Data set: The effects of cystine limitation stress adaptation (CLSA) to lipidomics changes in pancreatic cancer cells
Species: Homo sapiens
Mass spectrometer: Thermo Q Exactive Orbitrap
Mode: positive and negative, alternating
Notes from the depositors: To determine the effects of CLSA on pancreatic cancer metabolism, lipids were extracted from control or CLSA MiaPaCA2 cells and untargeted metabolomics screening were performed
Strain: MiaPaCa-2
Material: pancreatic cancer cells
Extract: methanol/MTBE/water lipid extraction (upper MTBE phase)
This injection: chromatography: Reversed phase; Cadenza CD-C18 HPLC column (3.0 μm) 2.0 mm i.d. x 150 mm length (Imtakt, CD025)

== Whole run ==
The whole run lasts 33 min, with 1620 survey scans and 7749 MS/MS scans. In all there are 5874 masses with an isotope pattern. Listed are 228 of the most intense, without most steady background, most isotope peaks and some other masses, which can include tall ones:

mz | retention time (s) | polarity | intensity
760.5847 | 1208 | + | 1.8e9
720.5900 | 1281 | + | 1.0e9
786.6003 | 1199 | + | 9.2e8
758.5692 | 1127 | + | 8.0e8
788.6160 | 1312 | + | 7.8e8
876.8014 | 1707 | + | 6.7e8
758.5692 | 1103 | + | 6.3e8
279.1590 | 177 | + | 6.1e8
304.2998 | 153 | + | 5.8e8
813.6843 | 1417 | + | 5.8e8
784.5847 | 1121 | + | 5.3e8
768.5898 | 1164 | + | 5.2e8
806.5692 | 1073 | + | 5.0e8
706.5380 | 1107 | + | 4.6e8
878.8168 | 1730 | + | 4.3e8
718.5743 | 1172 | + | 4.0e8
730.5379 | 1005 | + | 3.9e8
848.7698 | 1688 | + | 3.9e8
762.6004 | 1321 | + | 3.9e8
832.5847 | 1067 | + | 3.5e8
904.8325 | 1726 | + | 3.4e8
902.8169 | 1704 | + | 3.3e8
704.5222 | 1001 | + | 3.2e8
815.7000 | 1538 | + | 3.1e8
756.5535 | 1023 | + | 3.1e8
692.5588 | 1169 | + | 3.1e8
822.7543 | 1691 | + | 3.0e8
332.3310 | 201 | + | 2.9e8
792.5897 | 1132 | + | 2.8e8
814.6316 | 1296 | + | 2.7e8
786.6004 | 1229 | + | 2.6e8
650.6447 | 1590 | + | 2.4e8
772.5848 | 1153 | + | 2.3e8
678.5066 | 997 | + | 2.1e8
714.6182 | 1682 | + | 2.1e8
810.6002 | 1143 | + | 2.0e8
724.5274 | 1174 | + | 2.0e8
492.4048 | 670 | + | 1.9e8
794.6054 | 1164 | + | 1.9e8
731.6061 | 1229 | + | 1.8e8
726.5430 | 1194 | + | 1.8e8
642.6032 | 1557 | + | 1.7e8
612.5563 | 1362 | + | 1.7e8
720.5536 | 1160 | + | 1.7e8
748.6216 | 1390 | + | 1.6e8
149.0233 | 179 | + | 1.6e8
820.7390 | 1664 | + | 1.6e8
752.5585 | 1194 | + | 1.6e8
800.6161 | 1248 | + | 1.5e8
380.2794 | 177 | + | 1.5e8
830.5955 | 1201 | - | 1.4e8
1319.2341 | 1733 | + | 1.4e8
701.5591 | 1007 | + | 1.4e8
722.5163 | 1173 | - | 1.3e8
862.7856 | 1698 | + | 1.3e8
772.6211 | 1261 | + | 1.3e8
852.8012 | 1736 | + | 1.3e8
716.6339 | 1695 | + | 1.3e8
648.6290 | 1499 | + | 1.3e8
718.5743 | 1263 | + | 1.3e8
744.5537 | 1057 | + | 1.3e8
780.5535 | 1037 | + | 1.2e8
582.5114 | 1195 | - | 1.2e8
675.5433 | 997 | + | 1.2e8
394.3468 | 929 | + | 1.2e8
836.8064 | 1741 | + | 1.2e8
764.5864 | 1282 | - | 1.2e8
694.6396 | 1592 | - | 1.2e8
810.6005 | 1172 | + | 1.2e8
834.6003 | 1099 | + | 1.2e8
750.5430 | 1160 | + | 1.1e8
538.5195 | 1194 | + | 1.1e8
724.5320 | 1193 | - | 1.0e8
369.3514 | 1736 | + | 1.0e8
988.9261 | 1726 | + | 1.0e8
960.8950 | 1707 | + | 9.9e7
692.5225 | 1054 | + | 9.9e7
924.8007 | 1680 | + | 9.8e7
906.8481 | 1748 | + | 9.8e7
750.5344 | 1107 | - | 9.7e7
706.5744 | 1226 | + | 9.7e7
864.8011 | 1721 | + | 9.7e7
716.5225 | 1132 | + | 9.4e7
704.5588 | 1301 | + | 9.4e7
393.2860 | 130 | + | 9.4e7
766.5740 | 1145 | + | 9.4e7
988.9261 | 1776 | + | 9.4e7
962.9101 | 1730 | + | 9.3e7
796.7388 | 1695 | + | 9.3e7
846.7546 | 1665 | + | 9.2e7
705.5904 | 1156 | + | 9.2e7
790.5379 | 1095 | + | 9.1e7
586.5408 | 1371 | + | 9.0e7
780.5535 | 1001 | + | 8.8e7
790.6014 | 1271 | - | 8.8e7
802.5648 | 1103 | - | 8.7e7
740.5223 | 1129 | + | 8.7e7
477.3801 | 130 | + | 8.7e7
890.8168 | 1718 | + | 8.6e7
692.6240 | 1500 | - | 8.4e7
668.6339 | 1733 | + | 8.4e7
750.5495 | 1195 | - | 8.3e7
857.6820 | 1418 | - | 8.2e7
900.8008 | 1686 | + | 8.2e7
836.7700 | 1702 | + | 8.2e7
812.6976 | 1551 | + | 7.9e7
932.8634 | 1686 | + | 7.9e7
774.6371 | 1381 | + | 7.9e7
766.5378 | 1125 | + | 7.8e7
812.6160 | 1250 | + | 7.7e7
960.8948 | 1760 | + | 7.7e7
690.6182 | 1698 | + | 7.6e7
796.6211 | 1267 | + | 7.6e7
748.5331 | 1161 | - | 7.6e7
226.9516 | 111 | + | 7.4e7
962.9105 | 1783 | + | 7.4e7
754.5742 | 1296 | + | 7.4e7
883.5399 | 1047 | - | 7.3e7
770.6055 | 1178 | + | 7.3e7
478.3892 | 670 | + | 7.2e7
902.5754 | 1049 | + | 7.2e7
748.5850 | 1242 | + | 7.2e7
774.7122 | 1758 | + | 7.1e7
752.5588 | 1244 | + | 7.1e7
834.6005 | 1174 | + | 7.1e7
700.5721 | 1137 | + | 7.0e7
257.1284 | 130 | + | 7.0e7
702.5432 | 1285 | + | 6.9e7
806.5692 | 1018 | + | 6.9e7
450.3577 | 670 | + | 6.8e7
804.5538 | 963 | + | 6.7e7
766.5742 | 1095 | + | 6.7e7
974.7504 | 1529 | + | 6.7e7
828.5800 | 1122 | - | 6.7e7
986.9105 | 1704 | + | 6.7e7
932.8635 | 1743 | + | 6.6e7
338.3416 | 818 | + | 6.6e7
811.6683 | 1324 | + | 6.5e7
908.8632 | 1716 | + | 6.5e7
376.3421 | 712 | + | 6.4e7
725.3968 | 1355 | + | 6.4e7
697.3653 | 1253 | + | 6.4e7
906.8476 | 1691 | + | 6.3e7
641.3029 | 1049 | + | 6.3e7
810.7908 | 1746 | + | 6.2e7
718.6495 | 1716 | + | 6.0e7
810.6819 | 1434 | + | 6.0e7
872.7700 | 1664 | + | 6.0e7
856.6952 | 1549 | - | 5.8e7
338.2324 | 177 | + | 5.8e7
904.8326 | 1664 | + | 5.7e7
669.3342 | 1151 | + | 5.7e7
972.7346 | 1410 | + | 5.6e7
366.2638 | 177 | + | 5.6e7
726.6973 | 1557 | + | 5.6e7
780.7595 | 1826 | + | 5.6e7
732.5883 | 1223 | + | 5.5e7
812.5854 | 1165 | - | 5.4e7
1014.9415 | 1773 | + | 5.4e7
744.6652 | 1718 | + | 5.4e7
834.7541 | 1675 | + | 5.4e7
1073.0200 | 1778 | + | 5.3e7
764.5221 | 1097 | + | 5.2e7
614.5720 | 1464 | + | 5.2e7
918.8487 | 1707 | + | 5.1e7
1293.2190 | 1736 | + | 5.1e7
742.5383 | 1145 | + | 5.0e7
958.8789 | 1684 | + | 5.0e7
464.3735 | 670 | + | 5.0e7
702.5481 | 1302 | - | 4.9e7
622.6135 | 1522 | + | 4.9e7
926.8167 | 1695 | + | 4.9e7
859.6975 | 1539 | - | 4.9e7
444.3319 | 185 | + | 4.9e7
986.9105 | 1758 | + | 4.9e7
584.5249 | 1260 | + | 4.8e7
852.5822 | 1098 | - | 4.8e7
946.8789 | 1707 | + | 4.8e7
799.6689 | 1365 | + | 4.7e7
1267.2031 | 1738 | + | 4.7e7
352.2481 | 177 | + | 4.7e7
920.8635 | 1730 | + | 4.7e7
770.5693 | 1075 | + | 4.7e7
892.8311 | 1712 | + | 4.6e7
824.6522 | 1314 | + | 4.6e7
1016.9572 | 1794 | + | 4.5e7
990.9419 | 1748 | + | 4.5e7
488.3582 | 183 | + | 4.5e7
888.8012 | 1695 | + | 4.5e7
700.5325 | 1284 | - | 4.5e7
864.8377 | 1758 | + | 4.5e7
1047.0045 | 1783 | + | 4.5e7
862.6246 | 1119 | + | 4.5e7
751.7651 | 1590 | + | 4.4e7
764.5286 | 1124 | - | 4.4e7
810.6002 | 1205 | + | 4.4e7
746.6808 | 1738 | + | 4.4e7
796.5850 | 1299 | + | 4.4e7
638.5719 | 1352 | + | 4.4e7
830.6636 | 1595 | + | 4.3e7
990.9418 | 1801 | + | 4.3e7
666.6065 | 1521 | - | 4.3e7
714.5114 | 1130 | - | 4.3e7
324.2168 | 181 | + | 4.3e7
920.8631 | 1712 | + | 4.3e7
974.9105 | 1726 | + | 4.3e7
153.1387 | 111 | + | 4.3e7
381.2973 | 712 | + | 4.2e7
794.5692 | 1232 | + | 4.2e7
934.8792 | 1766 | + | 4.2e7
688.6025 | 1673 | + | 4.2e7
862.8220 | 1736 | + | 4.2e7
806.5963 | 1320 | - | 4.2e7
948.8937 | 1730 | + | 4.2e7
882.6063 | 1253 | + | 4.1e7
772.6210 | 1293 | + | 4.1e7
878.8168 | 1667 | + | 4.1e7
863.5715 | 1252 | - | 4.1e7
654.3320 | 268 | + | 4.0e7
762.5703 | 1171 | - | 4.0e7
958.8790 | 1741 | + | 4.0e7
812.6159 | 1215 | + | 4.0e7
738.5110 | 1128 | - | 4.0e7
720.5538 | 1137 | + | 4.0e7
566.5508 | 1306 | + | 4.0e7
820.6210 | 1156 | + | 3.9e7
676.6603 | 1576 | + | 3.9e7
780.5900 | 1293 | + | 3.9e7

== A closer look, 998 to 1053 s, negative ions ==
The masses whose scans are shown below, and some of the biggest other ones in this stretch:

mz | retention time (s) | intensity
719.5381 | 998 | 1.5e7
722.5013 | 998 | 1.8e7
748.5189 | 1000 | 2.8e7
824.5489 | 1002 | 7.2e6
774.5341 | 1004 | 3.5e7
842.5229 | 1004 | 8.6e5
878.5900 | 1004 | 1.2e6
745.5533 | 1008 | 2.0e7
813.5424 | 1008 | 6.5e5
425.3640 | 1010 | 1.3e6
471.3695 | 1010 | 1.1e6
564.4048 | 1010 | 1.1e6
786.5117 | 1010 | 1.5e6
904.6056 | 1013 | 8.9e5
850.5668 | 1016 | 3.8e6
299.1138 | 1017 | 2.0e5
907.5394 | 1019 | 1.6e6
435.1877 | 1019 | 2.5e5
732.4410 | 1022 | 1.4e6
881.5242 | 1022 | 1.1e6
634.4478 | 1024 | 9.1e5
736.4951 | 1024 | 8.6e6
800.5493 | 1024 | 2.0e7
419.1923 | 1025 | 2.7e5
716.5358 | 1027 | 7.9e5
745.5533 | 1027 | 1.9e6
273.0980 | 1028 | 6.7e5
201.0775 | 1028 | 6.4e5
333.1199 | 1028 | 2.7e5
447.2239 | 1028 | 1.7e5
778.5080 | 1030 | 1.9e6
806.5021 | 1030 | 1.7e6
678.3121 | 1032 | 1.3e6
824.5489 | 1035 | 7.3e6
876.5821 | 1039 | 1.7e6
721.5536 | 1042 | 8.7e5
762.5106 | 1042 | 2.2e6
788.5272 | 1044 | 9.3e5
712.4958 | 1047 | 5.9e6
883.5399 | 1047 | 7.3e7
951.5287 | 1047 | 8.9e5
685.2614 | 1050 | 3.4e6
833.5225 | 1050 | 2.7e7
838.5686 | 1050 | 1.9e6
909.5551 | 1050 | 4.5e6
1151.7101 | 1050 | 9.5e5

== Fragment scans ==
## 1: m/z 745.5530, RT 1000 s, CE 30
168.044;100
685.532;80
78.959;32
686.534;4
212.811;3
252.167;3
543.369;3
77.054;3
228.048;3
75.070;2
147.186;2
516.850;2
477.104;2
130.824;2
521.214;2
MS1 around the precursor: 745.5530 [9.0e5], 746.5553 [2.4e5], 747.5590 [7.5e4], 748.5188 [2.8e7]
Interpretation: Level 3: SM 34:2;O2 | C39H77N2O6P | [M+HCOO]-.
Peak assignments: 78.959 O3P-; 168.044 C4H11NO4P-; 685.532 C38H74N2O6P-

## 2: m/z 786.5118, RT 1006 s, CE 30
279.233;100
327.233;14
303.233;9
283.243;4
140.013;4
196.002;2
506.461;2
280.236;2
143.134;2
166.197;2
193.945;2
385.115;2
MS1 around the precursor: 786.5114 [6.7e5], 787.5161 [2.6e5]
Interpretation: phosphatidylethanolamine; PE 40:8; C45H74NO8P; [M-H]-.
Peak assignments: 279.233 C18H31O2-; 283.243 C21H31-; 303.233 C20H31O2-; 327.233 C22H31O2-

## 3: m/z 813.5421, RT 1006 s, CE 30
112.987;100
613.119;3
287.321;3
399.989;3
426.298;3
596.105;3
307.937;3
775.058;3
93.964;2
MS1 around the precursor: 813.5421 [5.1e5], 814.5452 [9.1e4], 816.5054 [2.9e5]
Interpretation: Elutes with scan 1, and together they fit one molecule, C39H77N2O6P, as [M+HCOO]- there and [M+HCOO+HCOONa]- here. That would make the ion C41H79N2NaO10P-.
Peak assignments: 112.987 C2H2NaO4-

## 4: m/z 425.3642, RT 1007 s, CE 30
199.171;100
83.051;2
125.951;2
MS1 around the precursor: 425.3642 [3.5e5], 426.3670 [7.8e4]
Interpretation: [M-H]- of C26H50O4; a weak lead is 2-hydroxy myristic acid-C12:0, CCCCCCCCCCCC(=O)OC(CCCCCCCCCCC)CC(=O)O or something close to it. (p = 0.59). Likely class: Fatty Acyls.
Peak assignments: 199.171 C12H23O2-
Ranked candidates for C26H50O4 [M-H]-: 2-hydroxy myristic acid-C12:0, CCCCCCCCCCCC(=O)OC(CCCCCCCCCCC)CC(=O)O 17%; 2-dodecanoyloxytetradecanoic acid, CCCCCCCCCCCCC(OC(=O)CCCCCCCCCCC)C(=O)O 11%; 8-dodecanoyloxytetradecanoic acid, CCCCCCCCCCCC(=O)OC(CCCCCC)CCCCCCC(=O)O 10%; 14-dodecanoyloxytetradecanoic acid, CCCCCCCCCCCC(=O)OCCCCCCCCCCCCCC(=O)O 3%; something else 59%

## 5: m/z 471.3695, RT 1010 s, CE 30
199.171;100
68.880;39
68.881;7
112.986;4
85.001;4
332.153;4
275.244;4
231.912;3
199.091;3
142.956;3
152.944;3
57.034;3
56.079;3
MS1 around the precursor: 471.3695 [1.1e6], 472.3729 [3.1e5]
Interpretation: Comes out with scan 4, and together they fit one molecule, C26H50O4, as [M-H]- there and [M+HCOO]- here. That would make the ion C27H51O6-.
Peak assignments: 199.171 C12H23O2-

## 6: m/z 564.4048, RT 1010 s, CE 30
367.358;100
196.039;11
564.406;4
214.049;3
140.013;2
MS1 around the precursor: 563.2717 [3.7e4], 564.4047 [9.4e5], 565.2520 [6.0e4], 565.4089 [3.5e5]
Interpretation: A weak lead: LPE 24:0, C29H60NO7P, [M-H]-. (p = 0.60).
Peak assignments: 196.039 C5H11NO5P-; 367.358 C24H47O2-; 564.406 C29H59NO7P- precursor

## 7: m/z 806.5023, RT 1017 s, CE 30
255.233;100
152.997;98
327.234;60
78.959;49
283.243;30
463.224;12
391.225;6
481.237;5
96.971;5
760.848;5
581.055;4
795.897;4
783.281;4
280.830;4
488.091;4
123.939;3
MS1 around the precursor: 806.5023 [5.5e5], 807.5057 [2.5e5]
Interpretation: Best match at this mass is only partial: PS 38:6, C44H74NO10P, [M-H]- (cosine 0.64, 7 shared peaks). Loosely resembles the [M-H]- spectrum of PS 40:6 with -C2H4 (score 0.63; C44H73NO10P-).

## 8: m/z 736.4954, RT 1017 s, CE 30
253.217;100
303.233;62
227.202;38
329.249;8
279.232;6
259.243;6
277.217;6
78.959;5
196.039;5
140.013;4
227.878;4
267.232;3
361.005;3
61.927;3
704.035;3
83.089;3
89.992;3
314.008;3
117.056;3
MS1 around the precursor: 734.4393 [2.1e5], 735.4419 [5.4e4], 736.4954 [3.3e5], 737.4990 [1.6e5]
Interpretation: The fragments point to phosphatidylethanolamine: PE 16:1_20:4, C41H72NO8P, [M-H]-.
Peak assignments: 78.959 O3P-; 140.013 C2H7NO4P-; 196.039 C5H11NO5P-; 227.202 C14H27O2-; 253.217 C16H29O2-; 259.243 C19H31-; 277.217 C18H29O2-; 279.232 C18H31O2-; 303.233 C20H31O2-; 329.249 C22H33O2-

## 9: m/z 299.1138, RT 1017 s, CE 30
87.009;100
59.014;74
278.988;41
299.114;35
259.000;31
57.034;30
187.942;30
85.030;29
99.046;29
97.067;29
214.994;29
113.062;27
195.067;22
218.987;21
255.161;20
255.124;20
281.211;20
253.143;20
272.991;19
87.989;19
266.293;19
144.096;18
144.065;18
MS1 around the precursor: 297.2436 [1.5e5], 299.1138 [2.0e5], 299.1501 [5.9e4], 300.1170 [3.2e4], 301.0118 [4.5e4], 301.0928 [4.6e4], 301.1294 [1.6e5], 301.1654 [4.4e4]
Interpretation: Ion formula C14H19O7-; adduct and structure open.

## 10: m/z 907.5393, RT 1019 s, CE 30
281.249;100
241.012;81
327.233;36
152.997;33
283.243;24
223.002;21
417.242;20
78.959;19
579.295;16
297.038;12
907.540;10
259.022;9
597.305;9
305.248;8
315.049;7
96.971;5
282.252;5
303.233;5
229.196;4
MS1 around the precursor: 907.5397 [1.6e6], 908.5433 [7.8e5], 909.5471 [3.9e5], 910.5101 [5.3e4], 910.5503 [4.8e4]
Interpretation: Fragments are those of a phosphatidylinositol. Mass fits PI 18:1_22:6, C49H81O13P, as [M-H]-.
Peak assignments: 78.959 O3P-; 96.971 H2O4P-; 152.997 C3H6O5P-; 223.002 C6H8O7P-; 241.012 C6H10O8P-; 259.022 C6H12O9P-; 281.249 C18H33O2-; 283.243 C21H31-; 297.038 C9H14O9P-; 303.233 C20H31O2-; 305.248 C20H33O2-; 315.049 C9H16O10P-; 327.233 C22H31O2-; 417.242 C21H38O6P-; 579.295 C27H48O11P-; 907.540 C49H80O13P- precursor

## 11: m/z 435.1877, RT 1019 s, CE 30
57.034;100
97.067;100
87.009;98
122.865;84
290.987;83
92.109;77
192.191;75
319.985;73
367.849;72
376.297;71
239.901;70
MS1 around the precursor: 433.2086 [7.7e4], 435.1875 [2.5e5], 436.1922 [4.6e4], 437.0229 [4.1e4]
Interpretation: Best ion formula, uncertain: C19H31O11-. This ion alone may not settle the call. Much of the strong signal is not assigned to this ion.

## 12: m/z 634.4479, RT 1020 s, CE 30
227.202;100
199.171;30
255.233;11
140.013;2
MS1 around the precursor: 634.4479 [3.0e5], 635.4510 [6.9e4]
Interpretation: Level 3: PE 14:0_14:0 | C33H66NO8P | [M-H]-.
Peak assignments: 199.171 C12H23O2-; 227.202 C14H27O2-; 255.233 C16H31O2-

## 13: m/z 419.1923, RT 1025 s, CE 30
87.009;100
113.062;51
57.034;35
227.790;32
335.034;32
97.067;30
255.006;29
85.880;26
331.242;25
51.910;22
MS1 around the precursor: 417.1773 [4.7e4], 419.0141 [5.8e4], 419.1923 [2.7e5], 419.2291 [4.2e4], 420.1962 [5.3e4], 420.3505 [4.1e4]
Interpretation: Best ion formula, uncertain: C19H31O10-.

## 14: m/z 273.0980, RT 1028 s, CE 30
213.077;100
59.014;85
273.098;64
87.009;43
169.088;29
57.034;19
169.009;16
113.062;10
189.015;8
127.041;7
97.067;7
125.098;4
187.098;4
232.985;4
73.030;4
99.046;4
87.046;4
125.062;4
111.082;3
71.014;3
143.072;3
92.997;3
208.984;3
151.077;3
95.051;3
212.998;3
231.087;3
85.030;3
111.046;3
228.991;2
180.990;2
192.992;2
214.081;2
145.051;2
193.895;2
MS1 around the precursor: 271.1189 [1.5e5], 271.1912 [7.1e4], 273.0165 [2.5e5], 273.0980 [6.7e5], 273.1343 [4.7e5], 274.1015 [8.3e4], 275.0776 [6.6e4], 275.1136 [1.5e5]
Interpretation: Ion formula C12H17O7-; adduct and structure open. (p = 0.99).
Peak assignments: 57.034 C3H5O-; 59.014 C2H3O2-; 87.009 C3H3O3-; 97.067 C6H9O-; 113.062 C6H9O2-; 125.098 C8H13O-; 127.041 C6H7O3-; 169.088 C9H13O3-; 187.098 C9H15O4-; 213.077 C10H13O5-; 273.098 C12H17O7- precursor

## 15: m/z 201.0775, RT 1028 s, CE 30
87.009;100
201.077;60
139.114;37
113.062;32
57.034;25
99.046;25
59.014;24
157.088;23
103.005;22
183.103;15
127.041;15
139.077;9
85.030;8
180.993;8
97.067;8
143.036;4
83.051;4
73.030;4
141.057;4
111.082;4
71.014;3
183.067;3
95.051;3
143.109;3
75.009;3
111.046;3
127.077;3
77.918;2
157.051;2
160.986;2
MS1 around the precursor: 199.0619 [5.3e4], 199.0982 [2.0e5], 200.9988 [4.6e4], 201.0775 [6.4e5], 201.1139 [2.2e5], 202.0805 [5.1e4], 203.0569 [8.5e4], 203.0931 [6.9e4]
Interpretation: Best ion formula, uncertain: C9H13O5-. (p = 0.85).
Peak assignments: 57.034 C3H5O-; 59.014 C2H3O2-; 83.051 C5H7O-; 85.030 C4H5O2-; 87.009 C3H3O3-; 97.067 C6H9O-; 99.046 C5H7O2-; 113.062 C6H9O2-; 139.077 C8H11O2-; 143.036 C6H7O4-; 157.088 C8H13O3-; 201.077 C9H13O5- precursor

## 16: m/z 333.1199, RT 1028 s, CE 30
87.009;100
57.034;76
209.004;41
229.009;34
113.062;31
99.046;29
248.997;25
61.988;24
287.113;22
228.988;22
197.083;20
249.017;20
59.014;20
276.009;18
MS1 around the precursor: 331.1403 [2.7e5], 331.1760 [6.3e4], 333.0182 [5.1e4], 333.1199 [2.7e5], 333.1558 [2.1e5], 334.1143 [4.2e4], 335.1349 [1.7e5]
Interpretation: Best ion formula, uncertain: C14H21O9-. (p = 0.65).
Peak assignments: 57.034 C3H5O-; 59.014 C2H3O2-; 87.009 C3H3O3-; 99.046 C5H7O2-; 113.062 C6H9O2-; 197.083 C10H13O4-; 287.113 C13H19O7-

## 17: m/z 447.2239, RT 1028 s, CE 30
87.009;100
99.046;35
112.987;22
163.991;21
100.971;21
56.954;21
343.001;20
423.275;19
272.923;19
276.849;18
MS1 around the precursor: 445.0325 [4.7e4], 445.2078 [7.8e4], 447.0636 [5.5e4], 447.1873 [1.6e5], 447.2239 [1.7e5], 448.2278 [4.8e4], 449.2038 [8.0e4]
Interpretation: Best ion formula, uncertain: C21H35O10-. Much of the strong signal is not assigned to this ion. The spectrum may be mixed.

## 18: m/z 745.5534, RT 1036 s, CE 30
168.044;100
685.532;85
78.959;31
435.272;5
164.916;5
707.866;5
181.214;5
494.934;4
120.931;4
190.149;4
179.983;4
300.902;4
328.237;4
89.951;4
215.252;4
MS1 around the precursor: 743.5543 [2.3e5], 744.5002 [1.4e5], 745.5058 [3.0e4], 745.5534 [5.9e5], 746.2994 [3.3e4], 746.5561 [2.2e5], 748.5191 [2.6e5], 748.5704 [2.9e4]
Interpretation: Lipid: SM 34:2;O2 (C39H77N2O6P, [M+HCOO]-). Sum composition; the individual chains are not resolved.
Peak assignments: 78.959 O3P-; 168.044 C4H11NO4P-; 685.532 C38H74N2O6P-

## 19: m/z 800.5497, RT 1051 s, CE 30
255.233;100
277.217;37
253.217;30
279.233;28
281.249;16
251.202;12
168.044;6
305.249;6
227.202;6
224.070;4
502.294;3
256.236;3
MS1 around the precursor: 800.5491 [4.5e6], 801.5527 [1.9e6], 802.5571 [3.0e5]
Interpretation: Likely formula C42H78NO8P ([M+HCOO]-, ion C43H79NO10P-). (p = 0.94). Likely class: Glycerophospholipids.
Peak assignments: 168.044 C4H11NO4P-; 227.202 C14H27O2-; 251.202 C16H27O2-; 253.217 C16H29O2-; 255.233 C16H31O2-; 277.217 C18H29O2-; 279.233 C18H31O2-; 281.249 C18H33O2-; 305.249 C20H33O2-

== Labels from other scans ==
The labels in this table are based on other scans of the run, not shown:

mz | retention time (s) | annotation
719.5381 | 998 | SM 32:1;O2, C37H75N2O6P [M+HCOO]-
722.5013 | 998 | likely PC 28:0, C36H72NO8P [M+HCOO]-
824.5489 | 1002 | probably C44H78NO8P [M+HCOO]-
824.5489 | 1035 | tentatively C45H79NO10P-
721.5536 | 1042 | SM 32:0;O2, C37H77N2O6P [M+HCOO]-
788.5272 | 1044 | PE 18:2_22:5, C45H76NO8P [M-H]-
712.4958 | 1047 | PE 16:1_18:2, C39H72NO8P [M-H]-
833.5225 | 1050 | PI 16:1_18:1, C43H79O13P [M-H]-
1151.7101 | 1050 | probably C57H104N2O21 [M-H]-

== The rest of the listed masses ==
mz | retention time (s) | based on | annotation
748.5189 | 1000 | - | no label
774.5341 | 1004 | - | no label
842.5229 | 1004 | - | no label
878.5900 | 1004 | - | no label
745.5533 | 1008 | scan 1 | SM 34:2;O2, C39H77N2O6P [M+HCOO]-
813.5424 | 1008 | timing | probably [M+HCOO+HCOONa]- of the molecule that gives 745.5533 (SM 34:2;O2)
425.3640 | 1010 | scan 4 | tentatively 2-hydroxy myristic acid-C12:0 or an isomer, C26H50O4 [M-H]-
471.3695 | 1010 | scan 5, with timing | probably [M+HCOO]- of the molecule that gives 425.3640 (tentatively 2-hydroxy myristic acid-C12:0 or an isomer)
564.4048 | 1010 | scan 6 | tentatively LPE 24:0, C29H60NO7P [M-H]-
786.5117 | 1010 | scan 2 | PE 40:8, C45H74NO8P [M-H]-
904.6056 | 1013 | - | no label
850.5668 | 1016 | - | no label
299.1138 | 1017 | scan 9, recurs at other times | probably C14H19O7- (perhaps background, or a peak's tail)
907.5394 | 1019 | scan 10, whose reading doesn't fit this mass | no label
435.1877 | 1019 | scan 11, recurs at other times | tentatively C19H31O11- (the spectrum may be mixed) (perhaps background, or a peak's tail)
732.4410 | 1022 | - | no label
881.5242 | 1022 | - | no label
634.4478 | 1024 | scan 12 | PE 14:0_14:0, C33H66NO8P [M-H]-
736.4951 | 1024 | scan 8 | PE 16:1_20:4, C41H72NO8P [M-H]-
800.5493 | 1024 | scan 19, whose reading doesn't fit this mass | no label
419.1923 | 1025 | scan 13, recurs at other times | tentatively C19H31O10- (perhaps background, or a peak's tail)
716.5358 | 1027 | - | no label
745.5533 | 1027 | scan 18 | SM 34:2;O2, C39H77N2O6P [M+HCOO]-
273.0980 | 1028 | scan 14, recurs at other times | C12H17O7- (perhaps background, or a peak's tail)
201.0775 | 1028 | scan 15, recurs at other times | tentatively C9H13O5- (perhaps background, or a peak's tail)
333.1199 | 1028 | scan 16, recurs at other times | tentatively C14H21O9- (perhaps background, or a peak's tail)
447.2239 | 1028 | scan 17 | tentatively C21H35O10- (the spectrum may be mixed)
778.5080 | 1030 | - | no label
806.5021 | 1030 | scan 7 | no label
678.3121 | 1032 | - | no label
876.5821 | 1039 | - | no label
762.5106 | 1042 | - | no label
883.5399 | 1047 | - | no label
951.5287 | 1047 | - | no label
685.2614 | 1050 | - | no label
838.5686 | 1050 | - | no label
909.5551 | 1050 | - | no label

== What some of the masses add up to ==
- At 1008 s, 2 masses probably come from one molecule, SM 34:2;O2 (C39H77N2O6P): 745.5533 [M+HCOO]- and 813.5424 [M+HCOO+HCOONa]-.
- At 1010 s, 2 masses probably come from one molecule, tentatively 2-hydroxy myristic acid-C12:0 or an isomer (C26H50O4): 425.3640 [M-H]- and 471.3695 [M+HCOO]-.